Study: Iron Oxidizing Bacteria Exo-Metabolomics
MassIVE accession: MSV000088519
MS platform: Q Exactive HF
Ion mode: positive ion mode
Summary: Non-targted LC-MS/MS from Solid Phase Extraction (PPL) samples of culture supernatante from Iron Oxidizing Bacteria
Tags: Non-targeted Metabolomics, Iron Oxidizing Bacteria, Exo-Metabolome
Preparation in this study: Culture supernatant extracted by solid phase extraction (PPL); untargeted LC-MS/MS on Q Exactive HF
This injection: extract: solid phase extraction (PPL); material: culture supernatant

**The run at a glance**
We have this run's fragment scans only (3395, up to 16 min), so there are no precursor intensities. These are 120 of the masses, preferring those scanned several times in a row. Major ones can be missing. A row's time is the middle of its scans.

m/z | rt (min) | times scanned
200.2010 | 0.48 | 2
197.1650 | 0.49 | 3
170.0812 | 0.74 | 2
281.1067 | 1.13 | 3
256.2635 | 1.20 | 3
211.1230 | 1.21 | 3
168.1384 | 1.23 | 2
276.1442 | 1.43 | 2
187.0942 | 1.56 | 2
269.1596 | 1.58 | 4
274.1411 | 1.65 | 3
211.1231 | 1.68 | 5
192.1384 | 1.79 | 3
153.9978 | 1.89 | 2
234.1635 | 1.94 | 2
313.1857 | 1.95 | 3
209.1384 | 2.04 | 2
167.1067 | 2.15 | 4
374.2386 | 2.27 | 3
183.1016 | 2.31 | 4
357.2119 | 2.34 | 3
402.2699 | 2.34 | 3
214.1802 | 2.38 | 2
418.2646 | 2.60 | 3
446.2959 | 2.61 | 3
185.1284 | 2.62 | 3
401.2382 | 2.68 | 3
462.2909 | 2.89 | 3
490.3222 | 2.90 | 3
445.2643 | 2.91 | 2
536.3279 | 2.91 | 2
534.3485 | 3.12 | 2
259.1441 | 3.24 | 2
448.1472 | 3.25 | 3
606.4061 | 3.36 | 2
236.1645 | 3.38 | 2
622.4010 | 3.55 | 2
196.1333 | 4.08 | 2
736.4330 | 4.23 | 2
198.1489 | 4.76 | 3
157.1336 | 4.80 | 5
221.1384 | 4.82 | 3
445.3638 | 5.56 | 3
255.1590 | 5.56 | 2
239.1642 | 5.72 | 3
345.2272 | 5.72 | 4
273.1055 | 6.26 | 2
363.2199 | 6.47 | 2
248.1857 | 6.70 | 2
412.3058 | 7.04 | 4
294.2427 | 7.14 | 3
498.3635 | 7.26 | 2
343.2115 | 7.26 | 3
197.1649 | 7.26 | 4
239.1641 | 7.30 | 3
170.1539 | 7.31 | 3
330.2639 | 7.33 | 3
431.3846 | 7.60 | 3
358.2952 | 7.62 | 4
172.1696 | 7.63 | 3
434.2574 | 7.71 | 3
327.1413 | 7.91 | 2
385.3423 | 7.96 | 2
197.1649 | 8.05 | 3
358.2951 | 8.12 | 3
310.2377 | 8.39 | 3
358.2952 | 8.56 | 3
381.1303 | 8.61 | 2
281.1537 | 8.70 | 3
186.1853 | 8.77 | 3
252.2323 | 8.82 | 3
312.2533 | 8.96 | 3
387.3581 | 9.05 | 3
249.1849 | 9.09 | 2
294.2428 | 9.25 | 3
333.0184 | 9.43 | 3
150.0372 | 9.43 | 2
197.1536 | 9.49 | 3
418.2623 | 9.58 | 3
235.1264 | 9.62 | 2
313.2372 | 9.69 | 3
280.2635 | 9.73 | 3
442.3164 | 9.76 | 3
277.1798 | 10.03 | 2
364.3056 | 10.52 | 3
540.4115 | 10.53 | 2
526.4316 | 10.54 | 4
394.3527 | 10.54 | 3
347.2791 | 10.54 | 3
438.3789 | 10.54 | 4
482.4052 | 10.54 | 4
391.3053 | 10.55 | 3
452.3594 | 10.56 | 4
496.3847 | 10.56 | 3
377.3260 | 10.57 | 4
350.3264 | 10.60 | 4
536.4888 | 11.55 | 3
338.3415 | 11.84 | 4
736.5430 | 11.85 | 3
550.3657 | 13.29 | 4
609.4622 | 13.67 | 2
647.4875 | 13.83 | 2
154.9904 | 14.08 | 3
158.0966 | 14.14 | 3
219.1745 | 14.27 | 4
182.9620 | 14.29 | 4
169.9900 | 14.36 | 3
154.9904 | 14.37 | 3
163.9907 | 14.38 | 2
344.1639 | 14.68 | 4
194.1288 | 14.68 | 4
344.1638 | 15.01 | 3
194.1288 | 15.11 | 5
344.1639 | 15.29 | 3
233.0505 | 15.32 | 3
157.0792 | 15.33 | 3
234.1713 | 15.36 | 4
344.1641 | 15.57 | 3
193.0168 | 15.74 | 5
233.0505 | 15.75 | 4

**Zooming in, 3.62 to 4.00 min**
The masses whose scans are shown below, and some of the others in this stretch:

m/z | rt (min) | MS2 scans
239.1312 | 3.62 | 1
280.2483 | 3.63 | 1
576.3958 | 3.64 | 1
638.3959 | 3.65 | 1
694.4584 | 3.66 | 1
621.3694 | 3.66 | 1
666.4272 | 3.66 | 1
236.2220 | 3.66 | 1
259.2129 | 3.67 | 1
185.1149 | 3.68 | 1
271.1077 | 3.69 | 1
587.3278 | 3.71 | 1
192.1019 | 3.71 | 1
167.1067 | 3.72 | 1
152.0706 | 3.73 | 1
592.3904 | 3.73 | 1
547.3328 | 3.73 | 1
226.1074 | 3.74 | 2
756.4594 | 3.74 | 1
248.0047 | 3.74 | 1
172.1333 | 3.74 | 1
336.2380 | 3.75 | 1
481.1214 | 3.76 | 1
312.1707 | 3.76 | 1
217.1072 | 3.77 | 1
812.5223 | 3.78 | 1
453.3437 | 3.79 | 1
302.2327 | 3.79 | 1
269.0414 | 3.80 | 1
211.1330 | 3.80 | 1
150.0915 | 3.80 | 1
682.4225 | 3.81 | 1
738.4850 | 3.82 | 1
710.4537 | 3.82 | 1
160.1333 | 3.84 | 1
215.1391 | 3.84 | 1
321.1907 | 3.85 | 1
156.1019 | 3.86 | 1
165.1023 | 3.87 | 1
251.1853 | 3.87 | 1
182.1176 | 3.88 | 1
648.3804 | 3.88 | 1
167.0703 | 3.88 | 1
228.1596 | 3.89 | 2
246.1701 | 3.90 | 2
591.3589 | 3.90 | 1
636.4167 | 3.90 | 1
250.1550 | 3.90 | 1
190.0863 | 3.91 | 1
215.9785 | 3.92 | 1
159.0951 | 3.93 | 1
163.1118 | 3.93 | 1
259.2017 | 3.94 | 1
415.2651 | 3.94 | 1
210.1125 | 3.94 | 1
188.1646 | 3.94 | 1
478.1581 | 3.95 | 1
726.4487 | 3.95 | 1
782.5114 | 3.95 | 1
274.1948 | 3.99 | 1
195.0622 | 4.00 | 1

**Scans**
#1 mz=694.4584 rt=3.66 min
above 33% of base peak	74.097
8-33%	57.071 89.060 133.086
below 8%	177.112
Small ions: 133.086 C6H13O3+, 89.060 C4H9O2+, 74.097 C4H12N+. Commonly read as 89.060 (polyethylene glycol unit), though other structures fit.

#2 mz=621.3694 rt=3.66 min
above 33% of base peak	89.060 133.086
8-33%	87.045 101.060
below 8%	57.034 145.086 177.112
Best ion formula, uncertain: C27H57O15+. Confidence 0.89.
Peak formulas, by exact mass:
- 57.034 C3H5O+
- 87.045 C4H7O2+
- 89.060 C4H9O2+
- 101.060 C5H9O2+
- 133.086 C6H13O3+
- 145.086 C7H13O3+
- 177.112 C8H17O4+

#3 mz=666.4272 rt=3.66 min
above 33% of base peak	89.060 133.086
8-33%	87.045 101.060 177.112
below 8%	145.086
C29H64NO15+; most likely C29H60O15 as [M+NH4]+. No structure assigned. Confidence 0.82.
Peak formulas, by exact mass:
- 87.045 C4H7O2+
- 89.060 C4H9O2+
- 101.060 C5H9O2+
- 133.086 C6H13O3+
- 145.086 C7H13O3+
- 177.112 C8H17O4+
Ranked candidates for C29H60O15 [M+NH4]+:
- COCCOCCOCCOCCOCCOCCOCCOCCOCCOCCOCCOCCOCCOCCO, p=16%
- OCCOCCOCCOCCOCCOCCOCCCOCCOCCOCCOCCOCCOCCOCCO (in silico), p=6%
- not listed, p=78%

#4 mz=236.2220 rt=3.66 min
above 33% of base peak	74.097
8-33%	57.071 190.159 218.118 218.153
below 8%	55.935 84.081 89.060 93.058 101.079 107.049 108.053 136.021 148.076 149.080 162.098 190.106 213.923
Best ion formula, uncertain: C12H30NO3+. The call may need more than this one scan. Confidence 0.80.
Peak formulas, by exact mass:
- 57.071 C4H9+

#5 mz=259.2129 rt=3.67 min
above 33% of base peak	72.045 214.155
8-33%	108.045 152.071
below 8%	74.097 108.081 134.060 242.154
C12H27N4O2+; most likely C12H26N4O2 as [M+H]+. No structure assigned. Confidence 0.74.
Peak formulas, by exact mass:
- 72.045 C3H6NO+ (C9H21N3O lost)
- 108.045 C6H6NO+
- 134.060 C8H8NO+
- 214.155 C10H20N3O2+ (C2H7N lost)
Ranked candidates for C12H26N4O2 [M+H]+:
- CN(C)C(=O)NCCCCCCNC(=O)N(C)C, p=38%
- not listed, p=62%

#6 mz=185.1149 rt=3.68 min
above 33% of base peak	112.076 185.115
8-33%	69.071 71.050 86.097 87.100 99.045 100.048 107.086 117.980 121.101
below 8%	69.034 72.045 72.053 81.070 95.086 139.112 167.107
Small ions: 112.076 C6H10NO+.

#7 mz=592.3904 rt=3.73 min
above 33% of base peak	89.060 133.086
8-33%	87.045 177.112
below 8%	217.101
C26H58NO13+; most likely C26H54O13 as [M+NH4]+. No structure assigned. Confidence 0.76. Likely class: Organooxygen compounds.
Peak formulas, by exact mass:
- 87.045 C4H7O2+
- 89.060 C4H9O2+
- 133.086 C6H13O3+
- 177.112 C8H17O4+
Ranked candidates for C26H54O13 [M+NH4]+:
- CCOCCOCCOCCOCCOCCOCCOCCOCCOCCOCCOCCOCCO, p=43%
- OCCOCCOCCOCCOCCOCCCCOCCOCCOCCOCCOCCOCCO, p=5%
- not listed, p=52%

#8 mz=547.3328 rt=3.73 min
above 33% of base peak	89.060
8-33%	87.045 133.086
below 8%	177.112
Likely dodecaethylene glycol, OCCOCCOCCOCCOCCOCCOCCOCCOCCOCCOCCOCCO (C24H50O13, [M+H]+). Confidence 0.84.
Peak formulas, by exact mass:
- 87.045 C4H7O2+
- 89.060 C4H9O2+ (piece *CCOCCO)
- 133.086 C6H13O3+ (piece *CCOCCOCCO)
- 177.112 C8H17O4+ (piece *CCOCCOCCOCCO)
Ranked candidates for C24H50O13 [M+H]+:
- dodecaethylene glycol, OCCOCCOCCOCCOCCOCCOCCOCCOCCOCCOCCOCCO, p=84%
- not listed, p=16%

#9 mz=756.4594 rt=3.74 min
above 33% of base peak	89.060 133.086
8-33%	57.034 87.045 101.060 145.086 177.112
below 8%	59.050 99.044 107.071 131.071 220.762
Small ions: 145.086 C7H13O3+, 133.086 C6H13O3+, 101.060 C5H9O2+, 99.044 C5H7O2+, 89.060 C4H9O2+, 87.045 C4H7O2+. Commonly read as 133.086 (polyethylene glycol unit), 89.060 (polyethylene glycol unit), though other structures fit.

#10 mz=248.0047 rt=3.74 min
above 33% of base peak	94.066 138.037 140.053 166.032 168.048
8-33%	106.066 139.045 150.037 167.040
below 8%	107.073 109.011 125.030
C8H10NO4S2+; most likely C8H9NO4S2 as [M+H]+. No structure assigned. Confidence 0.75.
Peak formulas, by exact mass:
- 94.066 C6H8N+ (C2H2O4S2 lost)
- 106.066 C7H8N+ (CH2O4S2 lost)
- 109.011 C6H5S+ (C2H5NO4S lost)
- 138.037 C7H8NS+ (CH2O4S lost)
- 139.045 C7H9NS+•
- 140.053 C7H10NS+ (CO4S lost)
- 150.037 C8H8NS+ (H2O4S lost)
- 166.032 C8H8NOS+ (H2O3S lost)
- 168.048 C8H10NOS+ (SO3 lost)
Ranked candidates for C8H9NO4S2 [M+H]+:
- CN(C=O)c1ccccc1SS(=O)(=O)O (in silico), p=12%
- not listed, p=88%

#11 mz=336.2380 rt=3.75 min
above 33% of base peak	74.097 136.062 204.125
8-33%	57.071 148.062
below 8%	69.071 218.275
Small ions: 148.062 C6H6N5+, 136.062 C5H6N5+, 74.097 C4H12N+. Commonly read as 136.062 (protonated adenine), though other structures fit.

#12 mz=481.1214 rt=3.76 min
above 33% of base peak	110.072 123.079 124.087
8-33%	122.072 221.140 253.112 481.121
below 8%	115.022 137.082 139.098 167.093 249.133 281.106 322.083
Small ions: 139.098 C6H11N4+, 137.082 C6H9N4+, 124.087 C6H10N3+, 122.072 C6H8N3+, 110.072 C5H8N3+. Commonly read as 110.072 (histidine immonium), though other structures fit. Ranked ion formulas (unconfirmed): C20H25N4O6S2+, score 0.14.

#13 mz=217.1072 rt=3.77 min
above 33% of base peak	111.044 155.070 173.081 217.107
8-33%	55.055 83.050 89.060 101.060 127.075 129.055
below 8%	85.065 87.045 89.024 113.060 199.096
[M+H]+ of C10H16O5; best candidate, uncertain: Lactone G (AA-DEG), O=C1CCCCC(=O)OCCOCCO1. Confidence 0.62.
Peak formulas, by exact mass:
- 55.055 C4H7+ (C6H10O5 lost)
- 83.050 C5H7O+ (C5H10O4 lost)
- 87.045 C4H7O2+ (C6H10O3 lost)
- 89.024 C3H5O3+ (C7H12O2 lost)
- 89.060 C4H9O2+ (C6H8O3 lost)
- 101.060 C5H9O2+ (C5H8O3 lost)
- 111.044 C6H7O2+ (C4H10O3 lost)
- 127.075 C7H11O2+ (C3H6O3 lost)
- 129.055 C6H9O3+ (C4H8O2 lost)
- 155.070 C8H11O3+ (C2H6O2 lost)
- 173.081 C8H13O4+ (C2H4O lost)
- 199.096 C10H15O4+ (H2O lost)
- 217.107 precursor
Ranked candidates for C10H16O5 [M+H]+:
- Lactone G (AA-DEG), O=C1CCCCC(=O)OCCOCCO1, p=62%
- not listed, p=38%

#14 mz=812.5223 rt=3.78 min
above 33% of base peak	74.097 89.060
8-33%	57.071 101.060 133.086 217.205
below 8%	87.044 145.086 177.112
Best ion formula, uncertain: C36H78NO18+. The call may need more than this one scan. Confidence 0.71.
Peak formulas, by exact mass:
- 57.071 C4H9+
- 87.044 C4H7O2+
- 89.060 C4H9O2+
- 101.060 C5H9O2+
- 133.086 C6H13O3+
- 145.086 C7H13O3+
- 177.112 C8H17O4+

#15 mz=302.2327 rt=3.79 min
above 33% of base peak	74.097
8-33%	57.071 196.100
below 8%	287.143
Best ion formula, uncertain: C16H32NO4+. Confidence 0.80.
Peak formulas, by exact mass:
- 57.071 C4H9+
- 74.097 C4H12N+

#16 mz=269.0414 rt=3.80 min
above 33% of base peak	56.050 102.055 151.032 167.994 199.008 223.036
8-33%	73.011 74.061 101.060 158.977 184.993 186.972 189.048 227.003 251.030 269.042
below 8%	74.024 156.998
Tentatively 2-amino-4-(1,3-benzothiazol-2-ylsulfanyl)butanoic acid, NC(CCSc1nc2ccccc2s1)C(=O)O or a related isomer (C11H12N2O2S2, [M+H]+). Confidence 0.51.
Peak formulas, by exact mass:
- 56.050 C3H6N+
- 73.011 C3H5S+ (C8H8N2O2S lost)
- 74.024 C2H4NO2+ (C9H9NS2 lost)
- 74.061 C3H8NO+ (C8H5NOS2 lost)
- 101.060 C5H9O2+ (C6H4N2S2 lost)
- 102.055 C4H8NO2+ (C7H5NS2 lost)
- 151.032 C7H7N2S+ (C4H6O2S lost)
- 167.994 C7H6NS2+ (C4H7NO2 lost)
- 189.048 C10H9N2S+ (CH4O2S lost)
- 223.036 C10H11N2S2+ (CH2O2 lost)
- 269.042 precursor
Ranked candidates for C11H12N2O2S2 [M+H]+:
- 2-amino-4-(1,3-benzothiazol-2-ylsulfanyl)butanoic acid, NC(CCSc1nc2ccccc2s1)C(=O)O, p=37%
- not listed, p=63%

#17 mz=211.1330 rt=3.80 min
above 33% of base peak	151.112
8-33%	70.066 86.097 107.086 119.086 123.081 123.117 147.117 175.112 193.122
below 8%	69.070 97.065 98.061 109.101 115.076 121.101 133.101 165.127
Neutral losses: H2O to 193.122, C2H4O2 to 151.112, CH2O2 + H2O to 147.117. Small ions: 151.112 C10H15O+, 147.117 C11H15+, 133.101 C10H13+, 123.117 C9H15+, 123.081 C8H11O+, 121.101 C9H13+, 119.086 C9H11+, 109.101 C8H13+, 107.086 C8H11+, 86.097 C5H12N+, 69.070 C5H9+.

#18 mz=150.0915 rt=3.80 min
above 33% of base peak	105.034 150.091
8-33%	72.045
[M+H]+ of C9H11NO; best candidate, uncertain: N,N-dimethylbenzamide, CN(C)C(=O)c1ccccc1. Confidence 0.52.
Peak formulas, by exact mass:
- 72.045 C3H6NO+ (C6H6 lost)
- 105.034 C7H5O+ (C2H7N lost)
- 150.091 precursor
Ranked candidates for C9H11NO [M+H]+:
- N,N-dimethylbenzamide, CN(C)C(=O)c1ccccc1, p=52%
- not listed, p=48%

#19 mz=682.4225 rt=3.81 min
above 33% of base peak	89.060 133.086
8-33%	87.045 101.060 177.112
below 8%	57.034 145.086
C29H64NO16+; most likely C29H60O16 as [M+NH4]+. No structure assigned. Confidence 0.79.
Peak formulas, by exact mass:
- 87.045 C4H7O2+
- 89.060 C4H9O2+
- 101.060 C5H9O2+
- 133.086 C6H13O3+
- 145.086 C7H13O3+
- 177.112 C8H17O4+
Ranked candidates for C29H60O16 [M+NH4]+:
- OCCOCCOCCOCCOCCOCCOCCOCC(O)COCCOCCOCCOCCOCCOCCO (in silico), p=9%
- COC(O)COCCOCCOCCOCCOCCOCCOCCOCCOCCOCCOCCOCCOCCO, p=5%
- OCCOCCOCCOCCOCCOCCOCC(O)CC(O)COCCOCCOCCOCCOCCOCCO (in silico), p=3%
- not listed, p=83%

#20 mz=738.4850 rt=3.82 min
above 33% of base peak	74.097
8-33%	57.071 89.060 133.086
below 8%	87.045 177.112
Small ions: 133.086 C6H13O3+, 89.060 C4H9O2+, 74.097 C4H12N+. Commonly read as 89.060 (polyethylene glycol unit), though other structures fit.

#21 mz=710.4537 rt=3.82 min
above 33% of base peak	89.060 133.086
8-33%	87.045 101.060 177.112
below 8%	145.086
C31H68NO16+; most likely C31H64O16 as [M+NH4]+. No structure assigned. Confidence 0.85.
Peak formulas, by exact mass:
- 87.045 C4H7O2+
- 89.060 C4H9O2+
- 101.060 C5H9O2+
- 133.086 C6H13O3+
- 145.086 C7H13O3+
- 177.112 C8H17O4+
Ranked candidates for C31H64O16 [M+NH4]+:
- COCCOCCOCCOCCOCCOCCOCCOCCOCCOCCOCCOCCOCCOCCOCCO, p=15%
- OCCOCCOCCOCCOCCOCCOCCCOCCOCCOCCOCCOCCOCCOCCOCCO (in silico), p=3%
- CC(COCCOCCOCCOCCOCCOCCOCCO)OCCOCCOCCOCCOCCOCCOCCO (in silico), p=3%
- OCCOCCOCCOCCOCCOCCOCCOCCCOCCOCCOCCOCCOCCOCCOCCO (in silico), p=3%
- not listed, p=76%

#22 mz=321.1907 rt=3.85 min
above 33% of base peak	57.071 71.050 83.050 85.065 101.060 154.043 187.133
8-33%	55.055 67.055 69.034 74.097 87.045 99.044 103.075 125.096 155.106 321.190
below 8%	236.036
C15H29O7+; most likely C15H28O7 as [M+H]+. No structure assigned. Confidence 0.83.
Peak formulas, by exact mass:
- 55.055 C4H7+
- 57.071 C4H9+
- 67.055 C5H7+
- 69.034 C4H5O+
- 71.050 C4H7O+
- 83.050 C5H7O+
- 85.065 C5H9O+
- 87.045 C4H7O2+
- 99.044 C5H7O2+
- 101.060 C5H9O2+
- 103.075 C5H11O2+
- 125.096 C8H13O+ (C7H16O6 lost)
- 155.106 C9H15O2+ (C6H14O5 lost)
- 187.133 C10H19O3+ (C5H10O4 lost)
- 321.190 precursor

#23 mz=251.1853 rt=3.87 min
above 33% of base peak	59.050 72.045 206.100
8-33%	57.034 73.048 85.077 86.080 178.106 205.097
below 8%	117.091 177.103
Likely Tetrapropylene glycol, CC(O)COC(C)COC(C)COC(C)CO (C12H26O5, [M+H]+).

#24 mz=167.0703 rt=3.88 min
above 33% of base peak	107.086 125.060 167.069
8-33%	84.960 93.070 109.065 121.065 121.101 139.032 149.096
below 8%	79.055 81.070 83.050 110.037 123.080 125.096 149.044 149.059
C9H11O3+; most likely C9H10O3 as [M+H]+. No structure assigned. Confidence 0.72.
Peak formulas, by exact mass:
- 79.055 C6H7+ (C3H4O3 lost)
- 81.070 C6H9+ (C3H2O3 lost)
- 83.050 C5H7O+ (C4H4O2 lost)
- 93.070 C7H9+ (C2H2O3 lost)
- 109.065 C7H9O+ (C2H2O2 lost)
- 110.037 C6H6O2+•
- 121.065 C8H9O+ (CH2O2 lost)
- 123.080 C8H11O+ (CO2 lost)
- 125.060 C7H9O2+ (C2H2O lost)
- 167.069 precursor

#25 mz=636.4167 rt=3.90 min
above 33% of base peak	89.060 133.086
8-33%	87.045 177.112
C28H62NO14+; most likely C28H58O14 as [M+NH4]+. No structure assigned. Confidence 0.94.
Peak formulas, by exact mass:
- 87.045 C4H7O2+
- 89.060 C4H9O2+
- 133.086 C6H13O3+
- 177.112 C8H17O4+
Ranked candidates for C28H58O14 [M+NH4]+:
- CCOCCOCCOCCOCCOCCOCCOCCOCCOCCOCCOCCOCCOCCO, p=19%
- OCCOCCOCCOCCOCCOCCOCCCCOCCOCCOCCOCCOCCOCCO (in silico), p=13%
- not listed, p=68%

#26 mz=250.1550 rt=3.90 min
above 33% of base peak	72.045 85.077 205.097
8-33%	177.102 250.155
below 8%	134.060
The ion is C13H20N3O2+. Confidence 0.98.
Peak formulas, by exact mass:
- 72.045 C3H6NO+ (C10H14N2O lost)
- 85.077 C4H9N2+ (C9H11NO2 lost)
- 177.102 C10H13N2O+ (C3H7NO lost)
- 205.097 C11H13N2O2+ (C2H7N lost)
- 250.155 precursor

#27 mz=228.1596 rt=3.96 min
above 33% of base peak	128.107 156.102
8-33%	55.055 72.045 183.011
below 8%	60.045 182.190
C12H22NO3+; most likely C12H21NO3 as [M+H]+. No structure assigned. Confidence 0.86.
Peak formulas, by exact mass:
- 55.055 C4H7+ (C8H15NO3 lost)
- 72.045 C3H6NO+ (C9H16O2 lost)
- 128.107 C7H14NO+ (C5H8O2 lost)
- 156.102 C8H14NO2+ (C4H8O lost)

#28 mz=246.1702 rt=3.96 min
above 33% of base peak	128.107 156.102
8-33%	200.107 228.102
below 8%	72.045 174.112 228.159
The ion is C12H24NO4+. Confidence 1.00.
Peak formulas, by exact mass:
- 72.045 C3H6NO+ (C9H18O3 lost)
- 128.107 C7H14NO+ (C5H10O3 lost)
- 156.102 C8H14NO2+ (C4H10O2 lost)
- 174.112 C8H16NO3+ (C4H8O lost)

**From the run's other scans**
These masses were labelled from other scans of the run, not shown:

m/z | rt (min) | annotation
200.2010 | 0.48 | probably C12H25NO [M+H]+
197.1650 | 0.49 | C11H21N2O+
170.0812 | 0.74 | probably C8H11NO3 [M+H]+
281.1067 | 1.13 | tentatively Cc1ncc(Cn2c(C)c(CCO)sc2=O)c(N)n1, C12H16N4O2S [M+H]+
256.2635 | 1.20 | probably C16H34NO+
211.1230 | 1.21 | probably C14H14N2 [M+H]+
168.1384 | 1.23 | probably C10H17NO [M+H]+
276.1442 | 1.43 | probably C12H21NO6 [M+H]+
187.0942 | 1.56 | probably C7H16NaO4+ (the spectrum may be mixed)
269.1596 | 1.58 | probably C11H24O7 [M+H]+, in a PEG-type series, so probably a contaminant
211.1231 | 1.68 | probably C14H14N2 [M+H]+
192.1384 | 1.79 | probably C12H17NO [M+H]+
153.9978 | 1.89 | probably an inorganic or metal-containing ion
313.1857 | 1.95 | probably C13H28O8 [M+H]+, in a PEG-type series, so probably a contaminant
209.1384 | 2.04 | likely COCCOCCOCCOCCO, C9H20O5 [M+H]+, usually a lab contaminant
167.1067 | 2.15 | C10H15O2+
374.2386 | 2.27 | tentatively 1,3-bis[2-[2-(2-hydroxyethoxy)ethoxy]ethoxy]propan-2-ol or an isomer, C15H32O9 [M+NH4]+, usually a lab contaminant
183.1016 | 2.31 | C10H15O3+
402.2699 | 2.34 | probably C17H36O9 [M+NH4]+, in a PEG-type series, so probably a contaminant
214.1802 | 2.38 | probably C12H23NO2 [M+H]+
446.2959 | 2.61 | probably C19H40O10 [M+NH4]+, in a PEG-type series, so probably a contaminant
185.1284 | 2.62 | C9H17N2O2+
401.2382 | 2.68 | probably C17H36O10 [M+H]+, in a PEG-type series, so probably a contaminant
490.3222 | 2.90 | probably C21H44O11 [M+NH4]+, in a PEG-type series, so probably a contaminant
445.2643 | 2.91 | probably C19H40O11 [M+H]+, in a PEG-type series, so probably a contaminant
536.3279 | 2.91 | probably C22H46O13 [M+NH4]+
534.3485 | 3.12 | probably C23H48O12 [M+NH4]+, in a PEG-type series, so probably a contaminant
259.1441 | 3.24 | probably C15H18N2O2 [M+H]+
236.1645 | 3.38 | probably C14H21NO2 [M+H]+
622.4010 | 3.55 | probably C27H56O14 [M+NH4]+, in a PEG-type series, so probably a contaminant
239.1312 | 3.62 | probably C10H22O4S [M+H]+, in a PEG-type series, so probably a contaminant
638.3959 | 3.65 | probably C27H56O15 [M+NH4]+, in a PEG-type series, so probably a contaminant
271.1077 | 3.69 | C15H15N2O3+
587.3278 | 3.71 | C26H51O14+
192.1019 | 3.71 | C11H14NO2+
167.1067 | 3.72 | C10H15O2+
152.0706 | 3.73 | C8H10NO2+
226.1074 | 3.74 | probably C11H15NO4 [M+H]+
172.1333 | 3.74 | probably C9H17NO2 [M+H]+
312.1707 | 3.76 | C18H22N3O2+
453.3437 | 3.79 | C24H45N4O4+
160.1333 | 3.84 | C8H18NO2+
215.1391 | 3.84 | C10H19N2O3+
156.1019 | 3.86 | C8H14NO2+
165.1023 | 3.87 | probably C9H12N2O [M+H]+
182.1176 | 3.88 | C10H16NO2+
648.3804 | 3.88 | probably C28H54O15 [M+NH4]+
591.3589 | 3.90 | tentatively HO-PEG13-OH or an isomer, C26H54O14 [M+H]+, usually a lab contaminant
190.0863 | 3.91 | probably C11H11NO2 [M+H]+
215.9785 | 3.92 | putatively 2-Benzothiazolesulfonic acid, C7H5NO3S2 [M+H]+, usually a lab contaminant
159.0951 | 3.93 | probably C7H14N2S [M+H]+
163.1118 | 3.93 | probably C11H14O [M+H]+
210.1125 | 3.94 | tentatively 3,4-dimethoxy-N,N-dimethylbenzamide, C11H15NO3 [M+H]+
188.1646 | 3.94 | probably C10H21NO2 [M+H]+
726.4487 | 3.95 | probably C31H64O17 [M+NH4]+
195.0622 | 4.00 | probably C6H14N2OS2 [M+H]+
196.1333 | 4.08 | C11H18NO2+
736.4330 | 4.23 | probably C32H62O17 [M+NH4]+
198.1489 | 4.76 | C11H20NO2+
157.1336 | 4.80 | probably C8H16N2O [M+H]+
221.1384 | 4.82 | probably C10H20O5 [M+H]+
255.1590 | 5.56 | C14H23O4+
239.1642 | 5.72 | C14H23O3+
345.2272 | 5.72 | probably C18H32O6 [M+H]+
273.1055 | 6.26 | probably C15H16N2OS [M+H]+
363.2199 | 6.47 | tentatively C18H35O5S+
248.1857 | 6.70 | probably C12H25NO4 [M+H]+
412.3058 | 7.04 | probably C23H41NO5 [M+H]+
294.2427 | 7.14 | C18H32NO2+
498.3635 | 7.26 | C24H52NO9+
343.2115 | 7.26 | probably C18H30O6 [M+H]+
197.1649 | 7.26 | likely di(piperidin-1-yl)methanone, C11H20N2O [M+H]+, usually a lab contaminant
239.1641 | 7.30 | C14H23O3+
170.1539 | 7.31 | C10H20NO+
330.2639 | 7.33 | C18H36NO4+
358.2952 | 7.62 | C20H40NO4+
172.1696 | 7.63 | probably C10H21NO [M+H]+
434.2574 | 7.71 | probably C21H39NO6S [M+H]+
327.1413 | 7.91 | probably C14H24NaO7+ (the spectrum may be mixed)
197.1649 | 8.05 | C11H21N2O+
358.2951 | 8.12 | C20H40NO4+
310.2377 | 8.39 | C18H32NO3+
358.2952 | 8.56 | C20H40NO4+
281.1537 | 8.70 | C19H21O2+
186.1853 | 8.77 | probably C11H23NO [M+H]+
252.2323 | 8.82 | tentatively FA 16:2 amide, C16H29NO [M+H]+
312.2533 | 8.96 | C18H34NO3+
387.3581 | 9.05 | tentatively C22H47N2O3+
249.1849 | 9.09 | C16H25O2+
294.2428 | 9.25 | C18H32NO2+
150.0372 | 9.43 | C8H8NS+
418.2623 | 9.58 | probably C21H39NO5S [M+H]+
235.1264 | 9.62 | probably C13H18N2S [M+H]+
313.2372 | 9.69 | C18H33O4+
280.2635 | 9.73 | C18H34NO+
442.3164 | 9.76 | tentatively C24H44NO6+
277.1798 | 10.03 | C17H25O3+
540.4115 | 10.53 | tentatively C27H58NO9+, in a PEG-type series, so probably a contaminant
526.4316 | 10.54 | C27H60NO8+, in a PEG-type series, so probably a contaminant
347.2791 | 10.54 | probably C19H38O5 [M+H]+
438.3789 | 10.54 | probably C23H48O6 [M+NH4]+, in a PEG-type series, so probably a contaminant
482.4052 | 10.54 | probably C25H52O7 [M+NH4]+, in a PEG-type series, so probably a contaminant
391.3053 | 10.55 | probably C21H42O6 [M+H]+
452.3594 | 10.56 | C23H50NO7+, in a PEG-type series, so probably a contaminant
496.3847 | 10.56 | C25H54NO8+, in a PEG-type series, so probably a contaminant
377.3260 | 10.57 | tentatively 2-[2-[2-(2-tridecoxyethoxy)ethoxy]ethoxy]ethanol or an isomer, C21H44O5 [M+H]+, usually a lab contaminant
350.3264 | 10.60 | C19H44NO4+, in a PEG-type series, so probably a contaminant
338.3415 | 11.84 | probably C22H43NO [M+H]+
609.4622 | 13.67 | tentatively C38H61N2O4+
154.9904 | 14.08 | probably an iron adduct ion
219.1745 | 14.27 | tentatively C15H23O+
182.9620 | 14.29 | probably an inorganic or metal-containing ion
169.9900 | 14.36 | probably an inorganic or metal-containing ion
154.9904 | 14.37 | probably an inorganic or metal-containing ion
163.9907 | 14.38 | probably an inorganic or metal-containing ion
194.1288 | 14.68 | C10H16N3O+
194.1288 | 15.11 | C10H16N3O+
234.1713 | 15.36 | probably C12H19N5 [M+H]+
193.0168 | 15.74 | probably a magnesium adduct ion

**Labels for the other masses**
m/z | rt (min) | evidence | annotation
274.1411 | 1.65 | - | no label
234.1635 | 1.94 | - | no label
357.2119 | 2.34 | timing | probably [M+H]+ of the molecule that gives 374.2386 (C15H32O9), usually a lab contaminant
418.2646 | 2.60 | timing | probably [M+NH4]+ of the molecule that gives 401.2382 (C17H36O10), in a PEG-type series, so probably a contaminant
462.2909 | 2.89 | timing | probably [M+NH4]+ of the molecule that gives 445.2643 (C19H40O11), in a PEG-type series, so probably a contaminant
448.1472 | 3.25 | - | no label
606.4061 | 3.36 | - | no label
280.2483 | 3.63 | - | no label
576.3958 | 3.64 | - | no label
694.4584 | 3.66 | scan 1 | no label
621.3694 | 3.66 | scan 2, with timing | probably [M+H]+ of the molecule that gives 638.3959 (C27H56O15), in a PEG-type series, so probably a contaminant
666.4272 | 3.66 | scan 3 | probably C29H60O15 [M+NH4]+, in a PEG-type series, so probably a contaminant
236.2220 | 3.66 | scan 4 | tentatively C12H30NO3+
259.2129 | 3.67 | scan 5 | probably C12H26N4O2 [M+H]+
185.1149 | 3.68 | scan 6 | no label
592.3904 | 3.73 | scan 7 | probably C26H54O13 [M+NH4]+
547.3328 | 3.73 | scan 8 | likely dodecaethylene glycol, C24H50O13 [M+H]+, usually a lab contaminant
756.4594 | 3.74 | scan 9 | no label
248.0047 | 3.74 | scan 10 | probably C8H9NO4S2 [M+H]+
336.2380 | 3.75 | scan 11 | no label
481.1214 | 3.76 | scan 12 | no label
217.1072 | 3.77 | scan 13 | tentatively Lactone G (AA-DEG), C10H16O5 [M+H]+, usually a lab contaminant
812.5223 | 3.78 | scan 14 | tentatively C36H78NO18+
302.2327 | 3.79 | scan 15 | tentatively C16H32NO4+
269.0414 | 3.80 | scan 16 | tentatively 2-amino-4-(1,3-benzothiazol-2-ylsulfanyl)butanoic acid or an isomer, C11H12N2O2S2 [M+H]+
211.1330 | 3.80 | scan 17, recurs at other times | no label (perhaps background, or a peak's tail)
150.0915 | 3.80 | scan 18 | tentatively N,N-dimethylbenzamide, C9H11NO [M+H]+
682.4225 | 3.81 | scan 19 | probably C29H60O16 [M+NH4]+
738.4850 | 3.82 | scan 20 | no label
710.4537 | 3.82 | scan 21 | probably C31H64O16 [M+NH4]+, in a PEG-type series, so probably a contaminant
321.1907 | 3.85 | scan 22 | probably C15H28O7 [M+H]+
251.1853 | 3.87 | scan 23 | likely Tetrapropylene glycol, C12H26O5 [M+H]+, usually a lab contaminant
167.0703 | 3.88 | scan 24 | probably C9H10O3 [M+H]+
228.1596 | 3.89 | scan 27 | probably C12H21NO3 [M+H]+
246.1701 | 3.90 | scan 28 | C12H24NO4+
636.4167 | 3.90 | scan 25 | probably C28H58O14 [M+NH4]+
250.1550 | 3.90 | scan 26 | C13H20N3O2+
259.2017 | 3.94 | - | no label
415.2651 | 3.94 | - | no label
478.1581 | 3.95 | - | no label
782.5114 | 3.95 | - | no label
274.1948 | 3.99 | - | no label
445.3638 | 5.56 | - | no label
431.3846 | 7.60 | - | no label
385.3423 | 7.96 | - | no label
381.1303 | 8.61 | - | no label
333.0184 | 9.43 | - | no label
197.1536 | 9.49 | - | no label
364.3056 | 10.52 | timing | probably [M+NH4]+ of the molecule that gives 347.2791 (C19H38O5)
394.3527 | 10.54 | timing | probably [M+NH4]+ of the molecule that gives 377.3260 (C21H44O5), usually a lab contaminant
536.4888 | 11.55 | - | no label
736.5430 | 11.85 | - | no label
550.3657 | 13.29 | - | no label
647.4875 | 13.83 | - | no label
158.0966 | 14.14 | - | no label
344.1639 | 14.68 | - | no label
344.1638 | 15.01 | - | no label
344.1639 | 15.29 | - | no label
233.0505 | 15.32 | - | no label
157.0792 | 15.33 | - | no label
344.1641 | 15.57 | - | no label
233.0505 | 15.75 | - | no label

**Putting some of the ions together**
- At 2.27 min, 2 masses probably come from one molecule, tentatively 1,3-bis[2-[2-(2-hydroxyethoxy)ethoxy]ethoxy]propan-2-ol or an isomer (C15H32O9), usually a lab contaminant: 374.2386 [M+NH4]+ and 357.2119 [M+H]+.
- At 2.68 min, 2 masses probably come from one molecule, C17H36O10, in a PEG-type series, so probably a contaminant: 401.2382 [M+H]+ and 418.2646 [M+NH4]+.
- At 2.91 min, 2 masses probably come from one molecule, C19H40O11, in a PEG-type series, so probably a contaminant: 445.2643 [M+H]+ and 462.2909 [M+NH4]+.
- At 3.65 min, 2 masses probably come from one molecule, C27H56O15, in a PEG-type series, so probably a contaminant: 638.3959 [M+NH4]+ and 621.3694 [M+H]+.
- At 10.54 min, 2 masses probably come from one molecule, C19H38O5: 347.2791 [M+H]+ and 364.3056 [M+NH4]+.
- At 10.57 min, 2 masses probably come from one molecule, tentatively 2-[2-[2-(2-tridecoxyethoxy)ethoxy]ethoxy]ethanol or an isomer (C21H44O5), usually a lab contaminant: 377.3260 [M+H]+ and 394.3527 [M+NH4]+.